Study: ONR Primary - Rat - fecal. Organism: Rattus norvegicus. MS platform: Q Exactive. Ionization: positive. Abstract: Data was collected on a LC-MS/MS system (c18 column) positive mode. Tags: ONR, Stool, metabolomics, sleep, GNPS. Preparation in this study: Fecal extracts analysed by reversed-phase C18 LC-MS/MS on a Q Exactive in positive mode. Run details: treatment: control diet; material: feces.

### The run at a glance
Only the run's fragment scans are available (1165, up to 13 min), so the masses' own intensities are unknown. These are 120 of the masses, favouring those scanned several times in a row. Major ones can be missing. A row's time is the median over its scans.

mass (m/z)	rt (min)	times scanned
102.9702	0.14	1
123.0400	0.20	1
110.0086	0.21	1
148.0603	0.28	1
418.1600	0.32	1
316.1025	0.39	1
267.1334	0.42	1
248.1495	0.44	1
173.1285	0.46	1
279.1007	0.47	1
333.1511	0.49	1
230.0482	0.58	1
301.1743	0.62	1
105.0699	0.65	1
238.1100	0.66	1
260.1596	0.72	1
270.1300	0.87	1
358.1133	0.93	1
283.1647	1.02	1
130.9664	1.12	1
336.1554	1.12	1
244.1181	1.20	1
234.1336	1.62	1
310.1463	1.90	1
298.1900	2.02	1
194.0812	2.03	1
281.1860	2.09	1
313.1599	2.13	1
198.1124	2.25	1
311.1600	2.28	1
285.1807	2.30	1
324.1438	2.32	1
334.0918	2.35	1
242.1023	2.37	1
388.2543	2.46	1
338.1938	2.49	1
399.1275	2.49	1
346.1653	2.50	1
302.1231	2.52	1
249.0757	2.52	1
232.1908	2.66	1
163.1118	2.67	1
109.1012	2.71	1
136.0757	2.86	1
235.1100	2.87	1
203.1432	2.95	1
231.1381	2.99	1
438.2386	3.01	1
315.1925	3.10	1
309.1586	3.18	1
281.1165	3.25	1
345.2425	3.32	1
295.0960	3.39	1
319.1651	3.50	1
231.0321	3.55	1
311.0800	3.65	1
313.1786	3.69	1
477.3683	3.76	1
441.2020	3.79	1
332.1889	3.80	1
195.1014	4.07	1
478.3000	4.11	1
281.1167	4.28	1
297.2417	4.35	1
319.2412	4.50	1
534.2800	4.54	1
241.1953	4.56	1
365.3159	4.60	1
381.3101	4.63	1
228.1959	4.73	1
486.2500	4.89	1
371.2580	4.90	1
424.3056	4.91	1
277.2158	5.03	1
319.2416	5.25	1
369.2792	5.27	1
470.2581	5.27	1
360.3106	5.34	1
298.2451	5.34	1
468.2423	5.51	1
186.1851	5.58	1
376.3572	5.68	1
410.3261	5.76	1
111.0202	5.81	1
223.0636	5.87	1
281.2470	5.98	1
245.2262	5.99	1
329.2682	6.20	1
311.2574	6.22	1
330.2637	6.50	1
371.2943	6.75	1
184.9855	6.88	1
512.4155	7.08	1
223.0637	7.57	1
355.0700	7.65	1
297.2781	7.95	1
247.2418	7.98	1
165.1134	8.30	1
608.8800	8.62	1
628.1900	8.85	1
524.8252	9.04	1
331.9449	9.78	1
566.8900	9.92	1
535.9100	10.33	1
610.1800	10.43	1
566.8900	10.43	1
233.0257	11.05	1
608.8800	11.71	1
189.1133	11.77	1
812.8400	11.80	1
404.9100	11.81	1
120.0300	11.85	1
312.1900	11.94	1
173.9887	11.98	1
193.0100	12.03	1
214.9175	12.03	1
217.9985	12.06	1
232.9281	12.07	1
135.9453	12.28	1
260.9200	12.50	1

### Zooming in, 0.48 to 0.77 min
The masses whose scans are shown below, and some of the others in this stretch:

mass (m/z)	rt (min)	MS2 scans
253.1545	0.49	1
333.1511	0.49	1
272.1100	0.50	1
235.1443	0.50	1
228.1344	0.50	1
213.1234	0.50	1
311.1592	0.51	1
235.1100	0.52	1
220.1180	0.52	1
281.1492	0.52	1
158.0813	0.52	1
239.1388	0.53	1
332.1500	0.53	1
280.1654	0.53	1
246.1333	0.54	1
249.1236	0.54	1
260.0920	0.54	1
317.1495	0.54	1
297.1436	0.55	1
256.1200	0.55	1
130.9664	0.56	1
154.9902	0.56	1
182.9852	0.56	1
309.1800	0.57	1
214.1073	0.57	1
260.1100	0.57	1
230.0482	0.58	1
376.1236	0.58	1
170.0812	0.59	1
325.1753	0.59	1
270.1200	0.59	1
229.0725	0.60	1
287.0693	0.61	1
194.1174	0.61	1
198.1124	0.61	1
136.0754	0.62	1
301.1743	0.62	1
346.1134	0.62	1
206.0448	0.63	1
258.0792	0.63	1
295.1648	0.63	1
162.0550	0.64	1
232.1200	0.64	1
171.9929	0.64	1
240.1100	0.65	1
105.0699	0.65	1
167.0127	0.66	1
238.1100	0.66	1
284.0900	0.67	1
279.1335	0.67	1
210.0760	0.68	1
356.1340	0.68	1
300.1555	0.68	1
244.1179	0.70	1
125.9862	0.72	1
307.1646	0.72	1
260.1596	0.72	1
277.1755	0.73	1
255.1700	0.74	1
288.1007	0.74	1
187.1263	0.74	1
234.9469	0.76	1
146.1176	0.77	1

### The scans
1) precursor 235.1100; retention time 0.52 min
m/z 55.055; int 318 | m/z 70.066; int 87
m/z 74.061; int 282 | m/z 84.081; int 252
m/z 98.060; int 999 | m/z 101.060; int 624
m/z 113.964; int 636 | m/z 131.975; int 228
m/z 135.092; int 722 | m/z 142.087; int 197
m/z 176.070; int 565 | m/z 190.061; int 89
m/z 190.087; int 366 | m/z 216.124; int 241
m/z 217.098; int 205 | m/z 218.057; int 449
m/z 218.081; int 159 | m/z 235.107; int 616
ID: Low-mass fragments fit 142.087 C7H12NO2+, 101.060 C5H9O2+, 98.060 C5H8NO+, 84.081 C5H10N+, 74.061 C3H8NO+, 70.066 C4H8N+, 55.055 C4H7+. Possible markers: 84.081 (lysine or pipecolate immonium).

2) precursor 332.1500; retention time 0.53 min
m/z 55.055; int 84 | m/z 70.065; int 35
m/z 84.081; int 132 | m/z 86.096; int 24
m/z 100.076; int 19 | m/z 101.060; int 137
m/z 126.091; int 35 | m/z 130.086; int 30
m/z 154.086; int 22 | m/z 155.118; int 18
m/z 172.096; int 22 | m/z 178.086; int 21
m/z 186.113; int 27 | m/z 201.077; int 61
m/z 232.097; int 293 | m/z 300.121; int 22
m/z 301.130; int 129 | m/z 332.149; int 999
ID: Tentative composition C18H22NO5+.
Assigned peaks:
55.055 C4H7+
70.065 C4H8N+
84.081 C5H10N+
86.096 C5H12N+
100.076 C5H10NO+
101.060 C5H9O2+
126.091 C7H12NO+
130.086 C6H12NO2+
154.086 C8H12NO2+
172.096 C8H14NO3+
178.086 C10H12NO2+
186.113 C9H16NO3+
232.097 C13H14NO3+
301.130 C17H19NO4+•
332.149 C18H22NO5+ (precursor)

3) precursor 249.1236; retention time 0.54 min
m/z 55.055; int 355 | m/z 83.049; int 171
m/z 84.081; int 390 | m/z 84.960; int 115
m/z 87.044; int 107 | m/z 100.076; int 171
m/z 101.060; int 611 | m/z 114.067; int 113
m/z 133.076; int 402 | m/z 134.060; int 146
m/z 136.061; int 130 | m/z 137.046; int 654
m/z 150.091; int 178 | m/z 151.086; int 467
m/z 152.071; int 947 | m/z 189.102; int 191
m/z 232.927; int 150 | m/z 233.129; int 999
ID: Tentative composition C13H17N2O3+. This scan alone may not settle the call.
Assigned peaks:
55.055 C4H7+
83.049 C5H7O+
84.081 C5H10N+
87.044 C4H7O2+
100.076 C5H10NO+
101.060 C5H9O2+
133.076 C8H9N2+
134.060 C8H8NO+
150.091 C9H12NO+ loss of C4H5NO2
151.086 C8H11N2O+ loss of C5H6O2
152.071 C8H10NO2+ loss of C5H7NO
189.102 C11H13N2O+ loss of C2H4O2

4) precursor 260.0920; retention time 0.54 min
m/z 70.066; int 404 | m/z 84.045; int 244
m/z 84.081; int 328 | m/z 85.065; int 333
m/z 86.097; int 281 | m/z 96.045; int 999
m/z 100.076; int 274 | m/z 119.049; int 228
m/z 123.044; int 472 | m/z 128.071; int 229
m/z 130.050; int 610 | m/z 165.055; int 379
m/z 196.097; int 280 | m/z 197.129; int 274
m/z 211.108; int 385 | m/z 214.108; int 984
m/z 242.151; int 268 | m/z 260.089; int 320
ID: Likely formula C14H14NO4 ([M]+, ion C14H14NO4+). This scan alone may not settle the call.
Assigned peaks:
70.066 C4H8N+
84.045 C4H6NO+
85.065 C5H9O+
96.045 C5H6NO+
119.049 C8H7O+
123.044 C7H7O2+
128.071 C6H10NO2+
130.050 C5H8NO3+
165.055 C9H9O3+ loss of C5H5NO
260.089 C14H14NO4+ (precursor)
Structure candidates for C14H14NO4 [M]+, most likely first:
18% O=C(O)C(Cc1ccc(O)cc1)[n+]1cccc(O)c1 (in silico)
82% other

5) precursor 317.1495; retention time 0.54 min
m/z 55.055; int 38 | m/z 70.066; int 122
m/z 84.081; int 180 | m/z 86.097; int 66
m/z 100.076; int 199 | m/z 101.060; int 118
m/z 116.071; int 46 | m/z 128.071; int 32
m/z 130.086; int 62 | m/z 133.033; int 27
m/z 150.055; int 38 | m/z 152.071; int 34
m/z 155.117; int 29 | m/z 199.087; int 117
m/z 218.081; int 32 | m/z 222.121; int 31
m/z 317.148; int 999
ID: Tentative formulas, best first: C17H21N2O4+ 0.90. If right, neutral C17H20N2O4, [M+H]+. If C17H21N2O4+: fragments: 218.081 C12H12NO3+, 199.087 C12H11N2O+, 152.071 C8H10NO2+, 150.055 C8H8NO2+, 130.086 C6H12NO2+, 128.071 C6H10NO2+, 116.071 C5H10NO2+, 101.060 C5H9O2+, 100.076 C5H10NO+, 86.097 C5H12N+, 84.081 C5H10N+, 70.066 C4H8N+, 55.055 C4H7+.

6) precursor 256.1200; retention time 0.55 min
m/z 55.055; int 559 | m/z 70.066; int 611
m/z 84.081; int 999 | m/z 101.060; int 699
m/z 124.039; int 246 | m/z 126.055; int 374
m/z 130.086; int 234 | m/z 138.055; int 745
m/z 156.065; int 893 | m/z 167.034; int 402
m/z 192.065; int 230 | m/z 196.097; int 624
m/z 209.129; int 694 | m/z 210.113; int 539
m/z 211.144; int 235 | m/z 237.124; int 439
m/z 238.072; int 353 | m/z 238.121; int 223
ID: Low-mass fragments fit 138.055 C7H8NO2+, 124.039 C6H6NO2+, 101.060 C5H9O2+, 84.081 C5H10N+, 70.066 C4H8N+, 55.055 C4H7+. Possible markers: 84.081 (lysine or pipecolate immonium), 70.066 (proline immonium).

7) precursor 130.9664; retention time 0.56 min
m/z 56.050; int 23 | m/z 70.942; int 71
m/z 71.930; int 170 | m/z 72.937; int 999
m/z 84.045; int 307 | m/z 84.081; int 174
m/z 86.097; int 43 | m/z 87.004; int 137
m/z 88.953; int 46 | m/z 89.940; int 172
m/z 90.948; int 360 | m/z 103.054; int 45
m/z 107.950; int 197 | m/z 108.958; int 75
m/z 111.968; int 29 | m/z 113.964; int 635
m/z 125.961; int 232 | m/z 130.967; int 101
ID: Reads as inorganic or metal-containing ion.

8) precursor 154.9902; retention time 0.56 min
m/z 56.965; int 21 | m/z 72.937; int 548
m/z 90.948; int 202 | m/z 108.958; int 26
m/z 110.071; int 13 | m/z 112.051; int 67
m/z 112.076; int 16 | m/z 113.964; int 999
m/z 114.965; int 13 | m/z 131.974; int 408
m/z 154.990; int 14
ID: Reads as inorganic or metal-containing ion.

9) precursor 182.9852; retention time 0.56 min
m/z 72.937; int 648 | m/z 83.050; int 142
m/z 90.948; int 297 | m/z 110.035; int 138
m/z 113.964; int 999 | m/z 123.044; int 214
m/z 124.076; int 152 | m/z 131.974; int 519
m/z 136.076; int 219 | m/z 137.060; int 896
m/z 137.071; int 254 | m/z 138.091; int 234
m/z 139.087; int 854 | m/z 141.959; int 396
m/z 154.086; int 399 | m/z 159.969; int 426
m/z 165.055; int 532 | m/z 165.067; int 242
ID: Likely iron adduct ion: FeC5H7N2O2+.

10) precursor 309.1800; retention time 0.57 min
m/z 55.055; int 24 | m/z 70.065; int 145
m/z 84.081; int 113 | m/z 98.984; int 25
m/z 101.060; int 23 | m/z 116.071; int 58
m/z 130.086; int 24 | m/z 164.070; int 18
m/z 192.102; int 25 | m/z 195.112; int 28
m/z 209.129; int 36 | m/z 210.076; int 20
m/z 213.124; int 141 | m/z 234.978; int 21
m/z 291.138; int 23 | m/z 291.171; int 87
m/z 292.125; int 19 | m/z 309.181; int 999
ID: Tentative composition C16H25N2O4+. This scan alone may not settle the call.
Assigned peaks:
55.055 C4H7+
70.065 C4H8N+
84.081 C5H10N+
101.060 C5H9O2+
116.071 C5H10NO2+
130.086 C6H12NO2+
164.070 C9H10NO2+
192.102 C11H14NO2+
195.112 C10H15N2O2+
209.129 C11H17N2O2+
210.076 C10H12NO4+ loss of C6H13N
213.124 C10H17N2O3+ loss of C6H8O
291.171 C16H23N2O3+ loss of H2O
309.181 C16H25N2O4+ (precursor)

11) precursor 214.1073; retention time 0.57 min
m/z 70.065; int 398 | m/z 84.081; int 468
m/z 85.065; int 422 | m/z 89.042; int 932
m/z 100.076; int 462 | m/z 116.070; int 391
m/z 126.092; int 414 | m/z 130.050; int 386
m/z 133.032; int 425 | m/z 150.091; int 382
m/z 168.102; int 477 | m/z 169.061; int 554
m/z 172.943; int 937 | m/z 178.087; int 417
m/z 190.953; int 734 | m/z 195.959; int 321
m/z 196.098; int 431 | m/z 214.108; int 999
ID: Tentative composition C10H16NO4+.
Assigned peaks:
70.065 C4H8N+
84.081 C5H10N+
85.065 C5H9O+
100.076 C5H10NO+
116.070 C5H10NO2+ loss of C5H6O2
126.092 C7H12NO+ loss of C3H4O3
130.050 C5H8NO3+ loss of C5H8O
150.091 C9H12NO+ loss of CH2O2 + H2O
168.102 C9H14NO2+ loss of CH2O2
178.087 C10H12NO2+ loss of 2 H2O
196.098 C10H14NO3+ loss of H2O
214.108 C10H16NO4+ (precursor)

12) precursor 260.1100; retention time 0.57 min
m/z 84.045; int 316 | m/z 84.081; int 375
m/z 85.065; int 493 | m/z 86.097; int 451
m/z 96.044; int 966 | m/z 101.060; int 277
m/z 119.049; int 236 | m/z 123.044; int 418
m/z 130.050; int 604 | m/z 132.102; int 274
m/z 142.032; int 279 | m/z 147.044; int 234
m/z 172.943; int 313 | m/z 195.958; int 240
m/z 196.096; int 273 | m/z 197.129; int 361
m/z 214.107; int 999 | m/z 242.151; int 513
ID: Tentative composition C9H19NNaO6+. This ion alone may not settle the call.
Assigned peaks:
84.045 C4H6NO+
84.081 C5H10N+
85.065 C5H9O+
86.097 C5H12N+
96.044 C5H6NO+
101.060 C5H9O2+
119.049 C8H7O+
123.044 C7H7O2+
130.050 C5H8NO3+
132.102 C6H14NO2+

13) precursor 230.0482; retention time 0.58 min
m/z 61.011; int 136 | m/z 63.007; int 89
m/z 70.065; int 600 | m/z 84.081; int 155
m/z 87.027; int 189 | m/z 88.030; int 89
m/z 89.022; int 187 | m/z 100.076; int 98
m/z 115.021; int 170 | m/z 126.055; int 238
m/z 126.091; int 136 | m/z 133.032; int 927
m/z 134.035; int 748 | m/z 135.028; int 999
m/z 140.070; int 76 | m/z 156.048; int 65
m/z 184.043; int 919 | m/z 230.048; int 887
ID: Tentative composition C9H12NO4S+.
Assigned peaks:
61.011 C2H5S+
63.007 CH3O3+
70.065 C4H8N+
84.081 C5H10N+
87.027 C4H7S+
100.076 C5H10NO+
115.021 C5H7OS+
126.055 C6H8NO2+
126.091 C7H12NO+
133.032 C5H9O2S+ loss of C4H3NO2
134.035 C8H6O2+•
140.070 C7H10NO2+ loss of C2H2O2S
156.048 C7H10NOS+ loss of C2H2O3
184.043 C8H10NO2S+ loss of CH2O2
230.048 C9H12NO4S+ (precursor)

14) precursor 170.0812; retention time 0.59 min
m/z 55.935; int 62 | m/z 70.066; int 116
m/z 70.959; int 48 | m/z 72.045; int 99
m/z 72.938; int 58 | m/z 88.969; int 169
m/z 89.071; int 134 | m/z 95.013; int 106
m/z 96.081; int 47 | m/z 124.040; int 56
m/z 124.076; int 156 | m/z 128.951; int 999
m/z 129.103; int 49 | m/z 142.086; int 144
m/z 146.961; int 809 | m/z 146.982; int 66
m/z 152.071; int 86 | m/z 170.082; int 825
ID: Tentative composition C8H12NO3+. Some main peaks are unassigned, so the spectrum may be mixed.

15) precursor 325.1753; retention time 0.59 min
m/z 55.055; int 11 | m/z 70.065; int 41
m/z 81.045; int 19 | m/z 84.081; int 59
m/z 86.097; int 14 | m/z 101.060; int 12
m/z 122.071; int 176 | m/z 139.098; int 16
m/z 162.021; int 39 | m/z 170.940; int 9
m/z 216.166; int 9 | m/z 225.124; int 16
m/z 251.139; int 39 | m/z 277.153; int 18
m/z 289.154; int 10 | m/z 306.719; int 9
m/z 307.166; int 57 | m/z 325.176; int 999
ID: Tentative composition C16H25N2O5+. This ion alone may not settle the call.

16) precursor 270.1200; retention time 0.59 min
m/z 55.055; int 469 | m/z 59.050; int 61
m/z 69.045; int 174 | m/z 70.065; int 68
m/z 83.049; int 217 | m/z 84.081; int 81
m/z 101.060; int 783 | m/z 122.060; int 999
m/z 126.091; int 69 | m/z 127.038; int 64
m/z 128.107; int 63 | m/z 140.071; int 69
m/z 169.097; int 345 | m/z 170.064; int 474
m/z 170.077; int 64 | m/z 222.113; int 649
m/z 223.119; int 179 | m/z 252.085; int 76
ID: Low-mass fragments fit 140.071 C7H10NO2+, 128.107 C7H14NO+, 101.060 C5H9O2+, 84.081 C5H10N+, 83.049 C5H7O+, 70.065 C4H8N+, 69.045 C3H5N2+, 59.050 C3H7O+, 55.055 C4H7+.

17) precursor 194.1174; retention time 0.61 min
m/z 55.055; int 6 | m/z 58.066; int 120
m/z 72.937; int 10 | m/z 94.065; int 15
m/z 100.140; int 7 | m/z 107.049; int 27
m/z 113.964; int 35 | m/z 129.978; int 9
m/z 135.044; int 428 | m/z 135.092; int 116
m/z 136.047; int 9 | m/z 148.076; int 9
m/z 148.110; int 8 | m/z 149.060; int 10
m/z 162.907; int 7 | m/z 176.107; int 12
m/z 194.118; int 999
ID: [M]+ of C11H16NO2; a weak lead is (4-carboxyphenyl)methyl-trimethylazanium, C[N+](C)(C)Cc1ccc(C(=O)O)cc1 or something close to it.
Assigned peaks:
58.066 C3H8N+
107.049 C7H7O+ loss of C4H9NO
135.044 C8H7O2+ loss of C3H9N
194.118 C11H16NO2+ (precursor)
Structure candidates for C11H16NO2 [M]+, most likely first:
47% (4-carboxyphenyl)methyl-trimethylazanium, C[N+](C)(C)Cc1ccc(C(=O)O)cc1
6% (3-carboxyphenyl)methyl-trimethylazanium, C[N+](C)(C)Cc1cccc(C(=O)O)c1
47% other

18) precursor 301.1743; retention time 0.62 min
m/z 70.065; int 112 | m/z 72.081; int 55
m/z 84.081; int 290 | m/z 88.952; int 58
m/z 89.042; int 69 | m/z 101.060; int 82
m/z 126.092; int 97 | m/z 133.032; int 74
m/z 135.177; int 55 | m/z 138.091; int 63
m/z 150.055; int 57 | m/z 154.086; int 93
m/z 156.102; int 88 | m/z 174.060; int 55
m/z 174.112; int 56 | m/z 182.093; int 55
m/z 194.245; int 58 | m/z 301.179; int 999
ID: Low-mass fragments fit 156.102 C8H14NO2+, 126.092 C7H12NO+, 101.060 C5H9O2+, 84.081 C5H10N+, 72.081 C4H10N+, 70.065 C4H8N+. Possible markers: 84.081 (lysine or pipecolate immonium), 70.065 (proline immonium). Tentative formulas, best first: C14H25N2O5+ 0.17.

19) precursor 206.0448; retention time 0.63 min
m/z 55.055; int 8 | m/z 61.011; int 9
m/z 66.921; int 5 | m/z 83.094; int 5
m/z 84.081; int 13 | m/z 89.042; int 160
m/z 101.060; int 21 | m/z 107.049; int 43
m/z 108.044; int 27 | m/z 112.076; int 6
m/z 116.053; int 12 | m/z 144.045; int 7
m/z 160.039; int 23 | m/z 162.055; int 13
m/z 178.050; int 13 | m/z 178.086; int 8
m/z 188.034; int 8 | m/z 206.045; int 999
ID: Likely formula C10H7NO4 ([M+H]+, ion C10H8NO4+).

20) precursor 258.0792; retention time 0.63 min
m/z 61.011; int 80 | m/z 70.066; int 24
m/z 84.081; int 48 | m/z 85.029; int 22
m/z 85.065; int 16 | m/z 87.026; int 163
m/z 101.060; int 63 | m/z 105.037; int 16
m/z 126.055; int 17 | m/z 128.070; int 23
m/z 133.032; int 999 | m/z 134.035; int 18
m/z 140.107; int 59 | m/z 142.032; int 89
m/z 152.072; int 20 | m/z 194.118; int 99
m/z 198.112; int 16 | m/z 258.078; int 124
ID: Tentative composition C11H16NO4S+. This spectrum alone may not be enough to confirm it.
Assigned peaks:
61.011 C2H5S+
84.081 C5H10N+
87.026 C4H7S+
101.060 C5H9O2+
133.032 C5H9O2S+
140.107 C8H14NO+
142.032 C6H8NOS+
194.118 C11H16NO2+ loss of O2S
258.078 C11H16NO4S+ (precursor)

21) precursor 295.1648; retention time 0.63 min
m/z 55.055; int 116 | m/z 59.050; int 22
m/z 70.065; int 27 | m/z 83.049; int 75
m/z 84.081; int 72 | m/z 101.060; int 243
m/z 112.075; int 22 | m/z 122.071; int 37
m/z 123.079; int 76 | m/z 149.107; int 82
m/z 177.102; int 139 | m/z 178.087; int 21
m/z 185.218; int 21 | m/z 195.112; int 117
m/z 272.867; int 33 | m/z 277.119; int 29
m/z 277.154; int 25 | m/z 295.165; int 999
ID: Tentative composition C15H23N2O4+.
Assigned peaks:
55.055 C4H7+
59.050 C3H7O+
70.065 C4H8N+
83.049 C5H7O+
84.081 C5H10N+
101.060 C5H9O2+
112.075 C6H10NO+
149.107 C9H13N2+
177.102 C10H13N2O+
178.087 C10H12NO2+
195.112 C10H15N2O2+
277.154 C15H21N2O3+ loss of H2O
295.165 C15H23N2O4+ (precursor)

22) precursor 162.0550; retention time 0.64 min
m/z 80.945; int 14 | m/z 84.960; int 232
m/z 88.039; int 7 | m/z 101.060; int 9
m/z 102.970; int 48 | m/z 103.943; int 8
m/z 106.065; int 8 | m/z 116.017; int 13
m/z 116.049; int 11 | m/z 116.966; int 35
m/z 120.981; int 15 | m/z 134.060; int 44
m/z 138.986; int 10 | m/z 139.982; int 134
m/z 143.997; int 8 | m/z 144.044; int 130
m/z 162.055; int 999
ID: Likely magnesium adduct ion: MgC3H12N3OS+.

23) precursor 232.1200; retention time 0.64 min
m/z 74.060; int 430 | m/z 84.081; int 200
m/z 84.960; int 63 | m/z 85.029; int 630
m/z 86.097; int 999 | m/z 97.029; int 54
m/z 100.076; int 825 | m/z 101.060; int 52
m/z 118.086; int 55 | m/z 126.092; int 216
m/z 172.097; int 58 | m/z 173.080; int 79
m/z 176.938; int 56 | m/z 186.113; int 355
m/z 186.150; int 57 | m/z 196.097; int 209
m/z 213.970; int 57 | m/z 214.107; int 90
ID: Low-mass fragments fit 172.097 C8H14NO3+, 126.092 C7H12NO+, 118.086 C5H12NO2+, 101.060 C5H9O2+, 100.076 C5H10NO+, 97.029 C5H5O2+, 86.097 C5H12N+, 85.029 C4H5O2+, 84.081 C5H10N+, 74.060 C3H8NO+. Possible markers: 86.097 (leucine or isoleucine immonium), 84.081 (lysine or pipecolate immonium).

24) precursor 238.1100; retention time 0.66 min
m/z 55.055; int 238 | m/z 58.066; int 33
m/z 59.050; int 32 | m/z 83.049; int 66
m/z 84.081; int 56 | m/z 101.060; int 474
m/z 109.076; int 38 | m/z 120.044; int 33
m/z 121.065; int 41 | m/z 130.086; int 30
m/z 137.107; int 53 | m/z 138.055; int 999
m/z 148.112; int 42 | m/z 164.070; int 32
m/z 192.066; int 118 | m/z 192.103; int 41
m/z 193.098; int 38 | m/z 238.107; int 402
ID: Low-mass fragments fit 137.107 C8H13N2+, 101.060 C5H9O2+, 84.081 C5H10N+, 55.055 C4H7+. Tentative formulas, best first: C9H20NO4S+ 0.28.

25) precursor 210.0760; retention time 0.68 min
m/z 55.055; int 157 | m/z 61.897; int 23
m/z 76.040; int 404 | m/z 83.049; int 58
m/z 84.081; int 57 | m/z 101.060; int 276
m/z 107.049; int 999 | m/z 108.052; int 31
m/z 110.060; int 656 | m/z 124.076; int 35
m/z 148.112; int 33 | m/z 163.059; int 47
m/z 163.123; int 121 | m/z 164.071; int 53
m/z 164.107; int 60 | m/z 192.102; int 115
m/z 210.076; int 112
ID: Tentatively 4-Hydroxyphenylacetylglycine, O=C(O)CNC(=O)Cc1ccc(O)cc1 (C10H11NO4, [M+H]+). Likely class: Carboxylic acids and derivatives.
Assigned peaks:
55.055 C4H7+
76.040 C2H6NO2+
83.049 C5H7O+
101.060 C5H9O2+
107.049 C7H7O+
110.060 C6H8NO+
164.071 C9H10NO2+ loss of CH2O2
210.076 C10H12NO4+ (precursor)
Structure candidates for C10H11NO4 [M+H]+, most likely first:
57% 4-Hydroxyphenylacetylglycine, O=C(O)CNC(=O)Cc1ccc(O)cc1
43% other

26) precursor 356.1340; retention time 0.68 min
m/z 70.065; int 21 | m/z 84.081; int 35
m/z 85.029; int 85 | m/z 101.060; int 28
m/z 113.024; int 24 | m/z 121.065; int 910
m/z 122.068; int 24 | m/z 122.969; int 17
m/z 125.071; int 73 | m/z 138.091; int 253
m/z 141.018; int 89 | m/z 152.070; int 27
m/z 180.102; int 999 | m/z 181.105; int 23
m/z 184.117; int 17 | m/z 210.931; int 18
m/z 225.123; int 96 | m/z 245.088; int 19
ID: Likely formula C16H21NO8 ([M+H]+, ion C16H22NO8+). Likely class: Organooxygen compounds.
Assigned peaks:
85.029 C4H5O2+
121.065 C8H9O+
138.091 C8H12NO+
141.018 C6H5O4+
180.102 C10H14NO2+
Structure candidates for C16H21NO8 [M+H]+, most likely first:
21% CC(=O)NCCc1ccc(OC2OC(C(=O)O)C(O)C(O)C2O)cc1 (in silico)
79% other

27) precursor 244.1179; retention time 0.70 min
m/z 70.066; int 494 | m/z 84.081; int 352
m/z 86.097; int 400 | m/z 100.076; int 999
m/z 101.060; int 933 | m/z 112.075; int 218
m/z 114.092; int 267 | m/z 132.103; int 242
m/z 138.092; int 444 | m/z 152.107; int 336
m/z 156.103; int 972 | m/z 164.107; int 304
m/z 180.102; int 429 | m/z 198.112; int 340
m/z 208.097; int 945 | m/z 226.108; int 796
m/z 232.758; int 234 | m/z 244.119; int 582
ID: Likely formula C11H17NO5 ([M+H]+, ion C11H18NO5+).
Assigned peaks:
70.066 C4H8N+
84.081 C5H10N+
86.097 C5H12N+
100.076 C5H10NO+
101.060 C5H9O2+
112.075 C6H10NO+
114.092 C6H12NO+
132.103 C6H14NO2+
138.092 C8H12NO+
152.107 C9H14NO+ loss of C2H4O4
156.103 C8H14NO2+ loss of C3H4O3
164.107 C10H14NO+ loss of CH4O4
180.102 C10H14NO2+ loss of CH2O2 + H2O
198.112 C10H16NO3+ loss of CH2O2
208.097 C11H14NO3+ loss of 2 H2O
226.108 C11H16NO4+ loss of H2O
244.119 C11H18NO5+ (precursor)
Structure candidates for C11H17NO5 [M+H]+, most likely first:
17% CC(C)C(NC(=O)CC=CCC(=O)O)C(=O)O (in silico)
3% CC(C(=O)O)=C(C)C(=O)NC(C(=O)O)C(C)C
80% other

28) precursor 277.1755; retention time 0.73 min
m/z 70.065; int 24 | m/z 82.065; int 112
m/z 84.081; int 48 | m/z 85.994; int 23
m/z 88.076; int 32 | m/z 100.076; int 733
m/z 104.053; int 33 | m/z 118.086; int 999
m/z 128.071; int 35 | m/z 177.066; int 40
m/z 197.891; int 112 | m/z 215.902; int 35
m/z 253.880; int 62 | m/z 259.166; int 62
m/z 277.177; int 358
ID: Likely formula C12H24N2O5 ([M+H]+, ion C12H25N2O5+). Likely class: Carboxylic acids and derivatives.
Assigned peaks:
82.065 C5H8N+
84.081 C5H10N+
100.076 C5H10NO+
118.086 C5H12NO2+
259.166 C12H23N2O4+ loss of H2O
277.177 C12H25N2O5+ (precursor)

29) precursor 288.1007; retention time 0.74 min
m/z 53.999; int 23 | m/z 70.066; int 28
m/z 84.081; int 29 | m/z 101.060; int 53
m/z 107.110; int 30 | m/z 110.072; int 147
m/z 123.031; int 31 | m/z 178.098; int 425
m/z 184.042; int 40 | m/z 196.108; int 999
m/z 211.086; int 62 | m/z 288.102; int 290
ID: Tentative formulas, best first: C11H18N3O4S+ 0.69. If right, neutral C11H17N3O4S, [M+H]+. If C11H18N3O4S+: assigned ions: 196.108 C9H14N3O2+, 178.098 C9H12N3O+, 110.072 C5H8N3+, 101.060 C5H9O2+.

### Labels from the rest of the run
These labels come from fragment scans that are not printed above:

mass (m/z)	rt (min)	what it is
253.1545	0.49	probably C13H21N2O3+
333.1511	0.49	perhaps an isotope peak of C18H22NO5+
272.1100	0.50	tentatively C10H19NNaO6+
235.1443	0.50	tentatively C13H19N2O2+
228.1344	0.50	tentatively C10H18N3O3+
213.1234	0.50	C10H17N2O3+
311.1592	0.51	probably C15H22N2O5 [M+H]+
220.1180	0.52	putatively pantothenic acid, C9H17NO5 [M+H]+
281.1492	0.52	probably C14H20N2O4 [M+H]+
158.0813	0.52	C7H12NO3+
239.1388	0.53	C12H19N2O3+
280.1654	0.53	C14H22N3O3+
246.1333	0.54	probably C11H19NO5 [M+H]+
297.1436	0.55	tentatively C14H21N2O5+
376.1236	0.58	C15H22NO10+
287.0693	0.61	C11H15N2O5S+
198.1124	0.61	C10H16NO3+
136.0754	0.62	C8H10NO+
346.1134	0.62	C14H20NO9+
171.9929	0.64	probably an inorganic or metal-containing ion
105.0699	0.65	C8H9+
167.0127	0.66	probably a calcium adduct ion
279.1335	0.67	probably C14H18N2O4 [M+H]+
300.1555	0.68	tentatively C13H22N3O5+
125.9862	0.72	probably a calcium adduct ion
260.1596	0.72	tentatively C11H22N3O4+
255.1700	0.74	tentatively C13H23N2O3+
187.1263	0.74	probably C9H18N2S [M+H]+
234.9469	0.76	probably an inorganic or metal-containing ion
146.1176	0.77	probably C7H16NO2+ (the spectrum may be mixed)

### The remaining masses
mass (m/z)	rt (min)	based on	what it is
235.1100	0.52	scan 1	unlabelled
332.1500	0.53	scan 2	tentatively C18H22NO5+
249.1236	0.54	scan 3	tentatively C13H17N2O3+
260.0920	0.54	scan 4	probably C14H14NO4 [M]+
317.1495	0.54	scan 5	unlabelled
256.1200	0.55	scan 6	unlabelled
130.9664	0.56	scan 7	probably an inorganic or metal-containing ion
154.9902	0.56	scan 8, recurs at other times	probably an inorganic or metal-containing ion (perhaps background, or a peak's tail)
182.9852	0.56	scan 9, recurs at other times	probably an iron adduct ion (perhaps background, or a peak's tail)
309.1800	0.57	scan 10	tentatively C16H25N2O4+
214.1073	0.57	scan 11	tentatively C10H16NO4+
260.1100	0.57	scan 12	tentatively C9H19NNaO6+
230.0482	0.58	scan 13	tentatively C9H12NO4S+
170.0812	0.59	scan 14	tentatively C8H12NO3+ (the spectrum may be mixed)
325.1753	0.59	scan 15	tentatively C16H25N2O5+
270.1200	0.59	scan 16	unlabelled
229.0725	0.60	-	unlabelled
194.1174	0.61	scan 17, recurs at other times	tentatively (4-carboxyphenyl)methyl-trimethylazanium or an isomer, C11H16NO2 [M]+, usually a lab contaminant (perhaps background, or a peak's tail)
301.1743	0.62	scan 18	unlabelled
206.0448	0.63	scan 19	probably C10H7NO4 [M+H]+
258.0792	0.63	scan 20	tentatively C11H16NO4S+
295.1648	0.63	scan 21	tentatively C15H23N2O4+
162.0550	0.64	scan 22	probably a magnesium adduct ion
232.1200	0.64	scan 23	unlabelled
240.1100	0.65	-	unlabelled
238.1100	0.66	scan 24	unlabelled
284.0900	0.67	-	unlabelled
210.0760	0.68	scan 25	tentatively 4-Hydroxyphenylacetylglycine, C10H11NO4 [M+H]+
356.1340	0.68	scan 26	probably C16H21NO8 [M+H]+
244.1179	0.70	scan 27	probably C11H17NO5 [M+H]+
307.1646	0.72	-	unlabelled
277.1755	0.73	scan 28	probably C12H24N2O5 [M+H]+
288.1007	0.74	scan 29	unlabelled